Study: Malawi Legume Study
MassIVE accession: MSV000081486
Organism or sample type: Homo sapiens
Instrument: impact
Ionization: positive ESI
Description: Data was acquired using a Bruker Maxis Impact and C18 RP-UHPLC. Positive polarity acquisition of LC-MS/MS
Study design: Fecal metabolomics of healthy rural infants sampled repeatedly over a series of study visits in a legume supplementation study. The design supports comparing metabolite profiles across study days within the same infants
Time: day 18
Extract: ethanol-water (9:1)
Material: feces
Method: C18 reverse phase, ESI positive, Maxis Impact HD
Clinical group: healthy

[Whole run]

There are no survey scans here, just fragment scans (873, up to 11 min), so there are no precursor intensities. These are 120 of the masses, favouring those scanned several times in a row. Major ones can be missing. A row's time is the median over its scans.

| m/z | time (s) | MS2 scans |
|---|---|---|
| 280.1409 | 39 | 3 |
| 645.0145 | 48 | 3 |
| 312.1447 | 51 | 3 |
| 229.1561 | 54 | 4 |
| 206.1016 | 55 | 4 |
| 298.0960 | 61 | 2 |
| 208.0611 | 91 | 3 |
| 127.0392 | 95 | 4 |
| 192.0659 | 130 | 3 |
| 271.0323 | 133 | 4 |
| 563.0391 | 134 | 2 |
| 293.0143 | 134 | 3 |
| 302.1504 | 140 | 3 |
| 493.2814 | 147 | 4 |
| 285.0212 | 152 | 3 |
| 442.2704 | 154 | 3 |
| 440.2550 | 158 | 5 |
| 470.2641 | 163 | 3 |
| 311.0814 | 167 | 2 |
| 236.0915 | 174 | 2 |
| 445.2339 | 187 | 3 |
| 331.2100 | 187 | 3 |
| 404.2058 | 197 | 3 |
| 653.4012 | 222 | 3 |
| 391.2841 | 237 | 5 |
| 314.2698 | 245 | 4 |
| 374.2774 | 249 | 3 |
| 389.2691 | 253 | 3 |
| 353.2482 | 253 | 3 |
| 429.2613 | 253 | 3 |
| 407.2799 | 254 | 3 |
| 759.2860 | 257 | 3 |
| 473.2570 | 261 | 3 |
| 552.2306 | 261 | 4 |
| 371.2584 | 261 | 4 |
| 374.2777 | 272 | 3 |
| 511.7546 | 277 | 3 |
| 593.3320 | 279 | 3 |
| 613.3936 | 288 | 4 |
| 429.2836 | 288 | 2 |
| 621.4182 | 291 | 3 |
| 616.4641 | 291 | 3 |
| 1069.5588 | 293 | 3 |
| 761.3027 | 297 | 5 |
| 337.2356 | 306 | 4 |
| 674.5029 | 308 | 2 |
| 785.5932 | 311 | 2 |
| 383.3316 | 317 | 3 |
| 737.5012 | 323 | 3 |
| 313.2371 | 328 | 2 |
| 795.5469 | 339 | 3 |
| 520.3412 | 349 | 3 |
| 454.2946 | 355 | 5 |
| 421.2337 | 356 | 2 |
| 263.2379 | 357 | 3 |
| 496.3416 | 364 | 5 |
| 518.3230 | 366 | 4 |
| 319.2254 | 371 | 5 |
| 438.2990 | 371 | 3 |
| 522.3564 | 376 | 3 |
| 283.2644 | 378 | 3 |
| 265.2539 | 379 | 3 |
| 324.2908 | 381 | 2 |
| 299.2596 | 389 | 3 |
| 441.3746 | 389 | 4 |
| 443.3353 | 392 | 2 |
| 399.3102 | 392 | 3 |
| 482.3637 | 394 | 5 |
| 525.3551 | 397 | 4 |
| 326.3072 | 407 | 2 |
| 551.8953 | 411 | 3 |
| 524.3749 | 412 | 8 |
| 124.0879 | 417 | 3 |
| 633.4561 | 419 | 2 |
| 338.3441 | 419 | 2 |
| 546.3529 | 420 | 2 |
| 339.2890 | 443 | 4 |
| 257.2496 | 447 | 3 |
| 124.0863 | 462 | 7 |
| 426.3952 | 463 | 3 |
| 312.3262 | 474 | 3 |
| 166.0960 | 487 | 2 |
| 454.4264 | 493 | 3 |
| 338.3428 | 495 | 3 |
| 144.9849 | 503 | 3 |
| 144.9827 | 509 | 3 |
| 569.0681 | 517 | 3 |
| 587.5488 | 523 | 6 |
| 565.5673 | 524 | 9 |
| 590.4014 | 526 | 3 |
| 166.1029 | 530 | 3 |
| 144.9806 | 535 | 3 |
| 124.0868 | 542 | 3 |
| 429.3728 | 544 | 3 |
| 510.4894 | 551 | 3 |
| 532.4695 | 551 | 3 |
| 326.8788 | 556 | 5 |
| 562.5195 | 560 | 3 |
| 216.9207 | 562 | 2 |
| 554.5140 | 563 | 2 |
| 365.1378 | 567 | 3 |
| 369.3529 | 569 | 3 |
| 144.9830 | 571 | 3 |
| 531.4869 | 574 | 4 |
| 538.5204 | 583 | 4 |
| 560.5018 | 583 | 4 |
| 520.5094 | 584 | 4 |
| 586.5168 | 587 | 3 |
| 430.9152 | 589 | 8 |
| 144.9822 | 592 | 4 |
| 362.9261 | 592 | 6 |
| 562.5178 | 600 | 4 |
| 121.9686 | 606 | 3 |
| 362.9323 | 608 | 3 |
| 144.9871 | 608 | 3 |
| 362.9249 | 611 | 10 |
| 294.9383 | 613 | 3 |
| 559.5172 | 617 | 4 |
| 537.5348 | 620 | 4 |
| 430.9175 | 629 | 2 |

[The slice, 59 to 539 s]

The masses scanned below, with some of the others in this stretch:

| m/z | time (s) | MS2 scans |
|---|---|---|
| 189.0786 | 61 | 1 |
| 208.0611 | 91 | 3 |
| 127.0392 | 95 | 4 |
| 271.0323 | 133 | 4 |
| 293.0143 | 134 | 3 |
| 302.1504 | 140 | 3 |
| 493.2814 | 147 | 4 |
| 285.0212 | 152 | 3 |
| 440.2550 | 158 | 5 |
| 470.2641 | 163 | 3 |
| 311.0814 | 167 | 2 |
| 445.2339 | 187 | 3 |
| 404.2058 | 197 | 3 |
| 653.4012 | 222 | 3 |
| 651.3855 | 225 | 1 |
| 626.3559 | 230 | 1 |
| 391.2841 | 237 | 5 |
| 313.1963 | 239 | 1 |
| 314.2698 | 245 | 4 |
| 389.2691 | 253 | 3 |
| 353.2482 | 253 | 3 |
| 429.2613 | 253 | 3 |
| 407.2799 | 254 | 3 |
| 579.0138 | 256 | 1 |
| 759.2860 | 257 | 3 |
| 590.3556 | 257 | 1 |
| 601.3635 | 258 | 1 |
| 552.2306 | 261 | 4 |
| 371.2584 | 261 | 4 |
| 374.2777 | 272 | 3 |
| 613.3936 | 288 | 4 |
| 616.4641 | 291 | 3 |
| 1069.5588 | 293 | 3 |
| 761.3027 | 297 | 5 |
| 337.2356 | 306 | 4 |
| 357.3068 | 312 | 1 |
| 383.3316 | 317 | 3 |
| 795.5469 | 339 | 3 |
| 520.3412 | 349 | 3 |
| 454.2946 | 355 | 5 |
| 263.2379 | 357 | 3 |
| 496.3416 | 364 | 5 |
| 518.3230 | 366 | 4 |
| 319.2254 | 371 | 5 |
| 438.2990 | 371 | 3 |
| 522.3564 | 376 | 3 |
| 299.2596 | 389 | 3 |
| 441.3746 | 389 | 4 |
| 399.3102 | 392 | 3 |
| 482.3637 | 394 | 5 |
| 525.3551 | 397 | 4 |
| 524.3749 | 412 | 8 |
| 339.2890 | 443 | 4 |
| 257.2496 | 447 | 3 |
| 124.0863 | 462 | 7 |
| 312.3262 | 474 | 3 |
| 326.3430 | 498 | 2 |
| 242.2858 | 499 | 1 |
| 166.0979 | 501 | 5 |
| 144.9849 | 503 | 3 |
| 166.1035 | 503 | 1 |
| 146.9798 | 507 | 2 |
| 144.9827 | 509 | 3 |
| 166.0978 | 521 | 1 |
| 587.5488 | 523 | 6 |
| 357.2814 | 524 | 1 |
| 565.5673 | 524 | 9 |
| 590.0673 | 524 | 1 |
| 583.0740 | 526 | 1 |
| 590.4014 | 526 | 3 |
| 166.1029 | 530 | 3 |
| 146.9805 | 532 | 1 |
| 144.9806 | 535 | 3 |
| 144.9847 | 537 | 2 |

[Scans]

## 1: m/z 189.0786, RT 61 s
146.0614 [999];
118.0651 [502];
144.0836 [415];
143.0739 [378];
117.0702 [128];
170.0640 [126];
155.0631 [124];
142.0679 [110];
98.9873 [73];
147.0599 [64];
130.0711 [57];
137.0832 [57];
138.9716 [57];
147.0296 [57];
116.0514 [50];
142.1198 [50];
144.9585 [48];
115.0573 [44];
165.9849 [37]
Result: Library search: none. No confident formula. Precursor loses CH2O2 to 143.0739. By mass alone: 118.0651 C8H8N+, 117.0702 C9H9+.

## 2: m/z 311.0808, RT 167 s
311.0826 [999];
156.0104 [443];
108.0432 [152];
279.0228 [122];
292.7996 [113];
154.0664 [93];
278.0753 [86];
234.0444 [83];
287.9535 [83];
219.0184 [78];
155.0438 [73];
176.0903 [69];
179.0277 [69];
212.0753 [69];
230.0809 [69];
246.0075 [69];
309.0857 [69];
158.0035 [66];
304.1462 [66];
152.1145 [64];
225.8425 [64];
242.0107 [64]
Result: Best ion formula, uncertain: C12H15N4O4S+.

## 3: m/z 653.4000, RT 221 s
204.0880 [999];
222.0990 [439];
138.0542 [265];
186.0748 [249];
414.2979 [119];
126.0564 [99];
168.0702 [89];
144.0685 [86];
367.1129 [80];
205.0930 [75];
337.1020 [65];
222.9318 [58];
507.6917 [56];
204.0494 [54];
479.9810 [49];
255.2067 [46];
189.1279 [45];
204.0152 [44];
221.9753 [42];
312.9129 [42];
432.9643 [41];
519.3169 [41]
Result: C34H57N2O10+; most likely C34H56N2O10 as [M+H]+. No structure assigned. (p = 0.83).
Annotated peaks: 138.0542 = C7H8NO2+; 186.0748 = C8H12NO4+; 189.1279 = C13H17O+; 204.0152 = C6H6NO7+; 204.0494 = C7H10NO6+; 204.0880 = C8H14NO5+; 222.0990 = C8H16NO6+; 255.2067 = C14H27N2O2+; 367.1129 = C16H19N2O8+; 519.3169 = C26H47O10+

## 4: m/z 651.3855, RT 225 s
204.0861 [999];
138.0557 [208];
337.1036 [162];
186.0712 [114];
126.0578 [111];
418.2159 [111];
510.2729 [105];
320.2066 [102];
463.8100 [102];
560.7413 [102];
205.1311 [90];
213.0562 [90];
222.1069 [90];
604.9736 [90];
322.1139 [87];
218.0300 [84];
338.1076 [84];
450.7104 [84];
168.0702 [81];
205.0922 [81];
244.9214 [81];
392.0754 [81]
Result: Best ion formula, uncertain: C34H55N2O10+. (p = 0.82).
Annotated peaks: 138.0557 = C7H8NO2+; 204.0861 = C8H14NO5+; 213.0562 = C13H9O3+; 218.0300 = C7H8NO7+; 320.2066 = C15H30NO6+; 322.1139 = C12H20NO9+; 338.1076 = C12H20NO10+; 510.2729 = C26H40NO9+

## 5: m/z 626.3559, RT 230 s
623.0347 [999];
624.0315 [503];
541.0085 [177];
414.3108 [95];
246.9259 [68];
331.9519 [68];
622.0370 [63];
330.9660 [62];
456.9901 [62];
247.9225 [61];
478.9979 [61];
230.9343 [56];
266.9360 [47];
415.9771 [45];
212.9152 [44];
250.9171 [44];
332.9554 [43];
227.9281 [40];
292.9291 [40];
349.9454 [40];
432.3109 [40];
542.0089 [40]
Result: Ion formula C32H52NO11+; adduct and structure open. A better scan would help confirm this. Much of the strong signal is not assigned to this ion.

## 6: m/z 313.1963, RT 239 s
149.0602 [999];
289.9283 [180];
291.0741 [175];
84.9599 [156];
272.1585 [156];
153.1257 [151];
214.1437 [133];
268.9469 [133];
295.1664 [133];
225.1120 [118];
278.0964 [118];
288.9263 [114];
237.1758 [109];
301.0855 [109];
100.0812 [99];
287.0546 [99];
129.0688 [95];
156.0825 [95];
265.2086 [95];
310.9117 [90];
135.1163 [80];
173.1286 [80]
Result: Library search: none. No confident formula.

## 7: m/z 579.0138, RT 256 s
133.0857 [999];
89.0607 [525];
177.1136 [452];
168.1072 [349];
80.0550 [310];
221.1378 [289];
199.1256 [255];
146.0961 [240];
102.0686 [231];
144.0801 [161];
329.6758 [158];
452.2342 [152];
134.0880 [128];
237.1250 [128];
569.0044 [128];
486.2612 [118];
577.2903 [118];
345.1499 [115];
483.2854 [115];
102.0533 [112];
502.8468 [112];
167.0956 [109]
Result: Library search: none. No confident formula. By mass alone: 146.0961 C10H12N+, 89.0607 C4H9O2+.

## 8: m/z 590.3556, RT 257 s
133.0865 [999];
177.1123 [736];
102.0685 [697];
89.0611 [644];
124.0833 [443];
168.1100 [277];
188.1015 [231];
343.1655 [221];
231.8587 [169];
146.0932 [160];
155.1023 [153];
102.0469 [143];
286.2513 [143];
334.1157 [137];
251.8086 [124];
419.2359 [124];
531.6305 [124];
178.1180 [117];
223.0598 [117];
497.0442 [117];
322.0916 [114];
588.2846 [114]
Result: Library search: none. No confident formula. By mass alone: 89.0611 C4H9O2+.

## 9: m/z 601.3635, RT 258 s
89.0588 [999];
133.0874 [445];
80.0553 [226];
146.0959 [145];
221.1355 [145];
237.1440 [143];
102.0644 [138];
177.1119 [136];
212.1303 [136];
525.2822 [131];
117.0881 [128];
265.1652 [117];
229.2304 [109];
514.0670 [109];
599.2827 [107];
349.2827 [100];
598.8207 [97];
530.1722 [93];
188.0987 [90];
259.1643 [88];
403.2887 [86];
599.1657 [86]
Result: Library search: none. No confident formula. By mass alone: 89.0588 C4H9O2+.

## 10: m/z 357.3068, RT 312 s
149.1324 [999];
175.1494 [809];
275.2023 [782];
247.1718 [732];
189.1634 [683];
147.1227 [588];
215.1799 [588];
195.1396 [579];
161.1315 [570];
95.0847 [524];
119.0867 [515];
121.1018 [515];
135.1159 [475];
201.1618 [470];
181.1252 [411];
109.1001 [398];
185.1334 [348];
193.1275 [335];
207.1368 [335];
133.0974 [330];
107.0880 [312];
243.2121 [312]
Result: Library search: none. No confident formula. By mass alone: 149.1324 C11H17+, 121.1018 C9H13+, 119.0867 C9H11+.

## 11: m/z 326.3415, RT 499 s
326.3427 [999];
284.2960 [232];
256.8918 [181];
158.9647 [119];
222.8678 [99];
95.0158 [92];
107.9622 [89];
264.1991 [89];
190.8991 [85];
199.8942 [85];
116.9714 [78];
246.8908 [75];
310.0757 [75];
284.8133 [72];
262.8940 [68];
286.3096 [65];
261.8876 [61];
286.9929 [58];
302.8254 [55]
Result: Best ion formula, uncertain: C21H44NO+. A better scan would help confirm this.

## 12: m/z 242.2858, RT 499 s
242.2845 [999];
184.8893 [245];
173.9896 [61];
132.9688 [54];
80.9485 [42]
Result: Best ion formula, uncertain: C16H36N+.

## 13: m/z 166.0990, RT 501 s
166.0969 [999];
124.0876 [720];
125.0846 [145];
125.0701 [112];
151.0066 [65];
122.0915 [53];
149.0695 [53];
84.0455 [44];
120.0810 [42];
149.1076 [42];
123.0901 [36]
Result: C8H12N3O+; most likely C8H11N3O as [M+H]+. No structure assigned. (p = 0.80).
Chance of each structure for C8H11N3O [M+H]+: N-(2,4-diaminophenyl)acetamide, CC(=O)Nc1ccc(N)cc1N 6%; CC(=O)Nc1ccc(C)c(N)n1 (in silico) 5%; CC(=O)Nc1nc(N)ccc1C (in silico) 4%; CC(=O)Nc1cc(C)cc(N)n1 (in silico) 4%; not listed 81%
Annotated peaks: 84.0455 = C4H6NO+; 124.0876 = C6H10N3+; 125.0701 = C6H9N2O+; 166.0969 = C8H12N3O+ (precursor)

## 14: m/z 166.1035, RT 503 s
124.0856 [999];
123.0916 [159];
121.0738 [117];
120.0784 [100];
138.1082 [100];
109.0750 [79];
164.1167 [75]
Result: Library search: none. No confident formula. Precursor loses CO to 138.1082.

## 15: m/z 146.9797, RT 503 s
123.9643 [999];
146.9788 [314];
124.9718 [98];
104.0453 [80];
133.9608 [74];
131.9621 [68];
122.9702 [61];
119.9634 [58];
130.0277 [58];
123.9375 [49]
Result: Likely inorganic or metal-containing ion. (p = 0.80)

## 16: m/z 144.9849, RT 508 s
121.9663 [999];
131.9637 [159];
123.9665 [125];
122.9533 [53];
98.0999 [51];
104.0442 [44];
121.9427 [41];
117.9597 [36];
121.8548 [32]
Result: Probably not a sample metabolite as such: chromium adduct ion, CrC2H7NO3+. (p = 0.86)

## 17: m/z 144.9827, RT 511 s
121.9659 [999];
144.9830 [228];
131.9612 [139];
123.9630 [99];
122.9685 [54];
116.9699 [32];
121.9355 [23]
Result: Likely inorganic or metal-containing ion. (p = 0.80)

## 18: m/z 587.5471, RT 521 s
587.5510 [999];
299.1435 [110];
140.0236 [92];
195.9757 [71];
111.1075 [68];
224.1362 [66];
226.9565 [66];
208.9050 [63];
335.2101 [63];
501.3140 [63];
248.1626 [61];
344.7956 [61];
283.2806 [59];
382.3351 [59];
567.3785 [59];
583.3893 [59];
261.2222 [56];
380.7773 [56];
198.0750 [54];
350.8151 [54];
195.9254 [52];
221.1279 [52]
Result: Best ion formula, uncertain: C36H72N2NaO2+. This ion alone may not settle the call.

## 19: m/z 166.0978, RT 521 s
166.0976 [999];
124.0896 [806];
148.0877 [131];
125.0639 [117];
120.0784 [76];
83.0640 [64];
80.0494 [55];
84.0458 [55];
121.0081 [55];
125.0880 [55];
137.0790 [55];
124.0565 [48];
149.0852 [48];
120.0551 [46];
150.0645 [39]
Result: C8H12N3O+; most likely C8H11N3O as [M+H]+. No structure assigned.

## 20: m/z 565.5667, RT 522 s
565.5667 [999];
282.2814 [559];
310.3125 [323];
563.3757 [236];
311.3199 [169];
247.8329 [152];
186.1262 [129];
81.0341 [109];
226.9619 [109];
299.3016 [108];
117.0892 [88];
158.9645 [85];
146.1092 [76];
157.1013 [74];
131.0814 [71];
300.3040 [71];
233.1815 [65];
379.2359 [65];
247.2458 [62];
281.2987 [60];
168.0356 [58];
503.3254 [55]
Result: C36H73N2O2+; most likely C36H72N2O2 as [M+H]+. No structure assigned. A better scan would help confirm this. (p = 0.74).
Chance of each structure for C36H72N2O2 [M+H]+: N-[2-(hexadecanoylamino)ethyl]octadecanamide, CCCCCCCCCCCCCCCCCC(=O)NCCNC(=O)CCCCCCCCCCCCCCC 25%; N-[4-(hexadecanoylamino)butyl]hexadecanamide, CCCCCCCCCCCCCCCC(=O)NCCCCNC(=O)CCCCCCCCCCCCCCC 13%; not listed 62%
Annotated peaks: 81.0341 = C5H5O+; 131.0814 = C5H11N2O2+; 157.1013 = C12H13+; 282.2814 = C18H36NO+; 310.3125 = C20H40NO+; 565.5667 = C36H73N2O2+ (precursor)

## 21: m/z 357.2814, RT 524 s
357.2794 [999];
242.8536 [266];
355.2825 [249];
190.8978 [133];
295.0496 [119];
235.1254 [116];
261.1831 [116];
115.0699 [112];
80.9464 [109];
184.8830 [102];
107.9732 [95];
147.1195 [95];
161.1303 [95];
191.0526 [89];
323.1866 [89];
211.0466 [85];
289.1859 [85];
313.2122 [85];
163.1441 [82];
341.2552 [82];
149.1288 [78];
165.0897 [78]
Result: Best ion formula, uncertain: C24H37O2+. A better scan would help confirm this.

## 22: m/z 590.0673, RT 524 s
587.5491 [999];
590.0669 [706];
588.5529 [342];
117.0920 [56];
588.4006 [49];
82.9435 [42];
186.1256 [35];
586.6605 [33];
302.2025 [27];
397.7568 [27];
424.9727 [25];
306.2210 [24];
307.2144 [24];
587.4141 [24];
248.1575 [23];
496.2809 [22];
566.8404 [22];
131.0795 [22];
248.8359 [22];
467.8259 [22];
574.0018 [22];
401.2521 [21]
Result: Likely inorganic or metal-containing ion. A better scan would help confirm this. (p = 0.78)

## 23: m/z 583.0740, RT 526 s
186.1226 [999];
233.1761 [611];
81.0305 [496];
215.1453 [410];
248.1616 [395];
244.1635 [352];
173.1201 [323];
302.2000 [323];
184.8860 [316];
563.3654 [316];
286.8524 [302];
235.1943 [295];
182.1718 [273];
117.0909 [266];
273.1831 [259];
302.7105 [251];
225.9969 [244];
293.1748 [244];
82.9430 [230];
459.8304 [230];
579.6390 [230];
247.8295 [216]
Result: Likely inorganic or metal-containing ion. A better scan would help confirm this. (p = 0.78)

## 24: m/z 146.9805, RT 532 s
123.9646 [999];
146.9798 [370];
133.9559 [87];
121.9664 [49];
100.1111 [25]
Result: Likely inorganic or metal-containing ion. (p = 0.80)

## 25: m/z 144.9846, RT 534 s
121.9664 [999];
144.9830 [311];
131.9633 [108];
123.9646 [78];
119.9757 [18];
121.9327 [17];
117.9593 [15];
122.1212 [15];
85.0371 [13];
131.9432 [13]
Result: Likely inorganic or metal-containing ion. (p = 0.80)

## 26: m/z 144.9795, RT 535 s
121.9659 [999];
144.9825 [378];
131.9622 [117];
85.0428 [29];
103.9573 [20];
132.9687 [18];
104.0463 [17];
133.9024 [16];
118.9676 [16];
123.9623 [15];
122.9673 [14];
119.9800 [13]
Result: Likely inorganic or metal-containing ion. (p = 0.80)

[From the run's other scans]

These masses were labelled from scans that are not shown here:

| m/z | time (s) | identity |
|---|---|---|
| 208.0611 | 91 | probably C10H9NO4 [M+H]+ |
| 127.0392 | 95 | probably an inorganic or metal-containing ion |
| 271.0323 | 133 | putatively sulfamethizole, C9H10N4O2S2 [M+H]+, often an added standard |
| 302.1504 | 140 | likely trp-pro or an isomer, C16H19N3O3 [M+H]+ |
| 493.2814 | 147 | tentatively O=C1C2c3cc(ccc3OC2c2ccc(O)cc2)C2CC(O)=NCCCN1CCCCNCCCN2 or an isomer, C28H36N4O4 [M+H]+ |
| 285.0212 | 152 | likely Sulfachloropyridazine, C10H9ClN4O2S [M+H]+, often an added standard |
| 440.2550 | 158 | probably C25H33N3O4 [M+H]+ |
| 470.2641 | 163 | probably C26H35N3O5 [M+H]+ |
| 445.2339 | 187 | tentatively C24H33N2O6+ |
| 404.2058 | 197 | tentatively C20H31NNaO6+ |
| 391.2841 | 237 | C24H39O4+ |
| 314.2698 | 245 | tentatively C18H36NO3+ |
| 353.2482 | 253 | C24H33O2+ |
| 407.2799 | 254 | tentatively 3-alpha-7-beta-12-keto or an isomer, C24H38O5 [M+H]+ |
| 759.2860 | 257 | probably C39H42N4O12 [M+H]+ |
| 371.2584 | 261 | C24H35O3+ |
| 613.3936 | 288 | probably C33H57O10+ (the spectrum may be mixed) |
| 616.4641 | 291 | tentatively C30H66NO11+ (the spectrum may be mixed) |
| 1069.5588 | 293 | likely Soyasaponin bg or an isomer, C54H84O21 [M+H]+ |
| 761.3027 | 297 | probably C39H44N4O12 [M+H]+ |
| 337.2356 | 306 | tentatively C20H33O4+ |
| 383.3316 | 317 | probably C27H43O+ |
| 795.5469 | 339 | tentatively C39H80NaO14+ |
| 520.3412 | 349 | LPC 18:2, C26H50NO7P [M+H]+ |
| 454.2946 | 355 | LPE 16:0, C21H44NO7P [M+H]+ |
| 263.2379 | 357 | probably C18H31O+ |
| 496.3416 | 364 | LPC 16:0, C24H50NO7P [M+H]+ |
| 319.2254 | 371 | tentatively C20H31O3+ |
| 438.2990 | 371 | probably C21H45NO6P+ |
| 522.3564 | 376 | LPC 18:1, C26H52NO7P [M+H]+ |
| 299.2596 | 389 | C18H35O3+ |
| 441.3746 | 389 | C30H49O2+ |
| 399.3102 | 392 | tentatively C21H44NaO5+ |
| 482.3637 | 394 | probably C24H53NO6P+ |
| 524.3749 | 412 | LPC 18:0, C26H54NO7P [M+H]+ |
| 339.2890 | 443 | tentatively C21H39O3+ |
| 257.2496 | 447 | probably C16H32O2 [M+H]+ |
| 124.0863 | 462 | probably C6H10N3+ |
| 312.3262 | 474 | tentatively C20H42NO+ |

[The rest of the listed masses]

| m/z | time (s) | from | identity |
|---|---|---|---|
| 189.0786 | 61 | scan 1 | unknown |
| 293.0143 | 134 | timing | probably [M+Na]+ of the molecule that gives 271.0323 (putatively sulfamethizole), often an added standard |
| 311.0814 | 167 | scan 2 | tentatively C12H15N4O4S+ |
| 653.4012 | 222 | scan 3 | probably C34H56N2O10 [M+H]+ |
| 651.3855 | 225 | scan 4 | tentatively C34H55N2O10+ |
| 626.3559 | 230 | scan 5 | probably C32H52NO11+ (the spectrum may be mixed) |
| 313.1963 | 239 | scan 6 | unknown |
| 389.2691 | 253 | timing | probably [M+H-H2O]+ of the molecule that gives 407.2799 (tentatively 3-alpha-7-beta-12-keto or an isomer) |
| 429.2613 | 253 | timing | probably [M+Na]+ of the molecule that gives 407.2799 (tentatively 3-alpha-7-beta-12-keto or an isomer) |
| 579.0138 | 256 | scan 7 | unknown |
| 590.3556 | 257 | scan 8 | unknown |
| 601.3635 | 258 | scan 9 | unknown |
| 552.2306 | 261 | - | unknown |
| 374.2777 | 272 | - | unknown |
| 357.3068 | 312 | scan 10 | unknown |
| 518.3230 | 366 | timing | probably [M+Na]+ of the molecule that gives 496.3416 (LPC 16:0) |
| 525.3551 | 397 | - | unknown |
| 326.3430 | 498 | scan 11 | tentatively C21H44NO+ |
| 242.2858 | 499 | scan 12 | tentatively C16H36N+ |
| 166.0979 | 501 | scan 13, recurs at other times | probably C8H11N3O [M+H]+ (perhaps background, or a peak's tail) |
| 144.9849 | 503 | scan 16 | probably a chromium adduct ion |
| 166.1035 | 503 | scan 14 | unknown |
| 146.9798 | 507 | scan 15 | probably an inorganic or metal-containing ion |
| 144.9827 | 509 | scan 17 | probably an inorganic or metal-containing ion |
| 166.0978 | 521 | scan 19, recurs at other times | probably C8H11N3O [M+H]+ (perhaps background, or a peak's tail) |
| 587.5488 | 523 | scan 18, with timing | probably [M+Na]+ of the molecule that gives 565.5673 (C36H72N2O2) |
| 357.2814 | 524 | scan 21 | tentatively C24H37O2+ |
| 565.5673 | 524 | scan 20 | probably C36H72N2O2 [M+H]+ |
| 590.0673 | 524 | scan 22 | probably an inorganic or metal-containing ion |
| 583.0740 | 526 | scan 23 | probably an inorganic or metal-containing ion |
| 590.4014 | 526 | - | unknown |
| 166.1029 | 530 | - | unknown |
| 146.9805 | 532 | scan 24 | probably an inorganic or metal-containing ion |
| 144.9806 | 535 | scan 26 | probably an inorganic or metal-containing ion |
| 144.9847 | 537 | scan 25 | probably an inorganic or metal-containing ion |

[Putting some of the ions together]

- At 133 s, 2 masses probably come from one molecule, putatively sulfamethizole (C9H10N4O2S2), often an added standard: 271.0323 [M+H]+ and 293.0143 [M+Na]+.
- At 254 s, 3 masses probably come from one molecule, tentatively 3-alpha-7-beta-12-keto or an isomer (C24H38O5): 407.2799 [M+H]+, 429.2613 [M+Na]+ and 389.2691 [M+H-H2O]+.
- At 364 s, 2 masses probably come from one molecule, LPC 16:0 (C24H50NO7P): 496.3416 [M+H]+ and 518.3230 [M+Na]+.
- At 524 s, 2 masses probably come from one molecule, C36H72N2O2: 565.5673 [M+H]+ and 587.5488 [M+Na]+.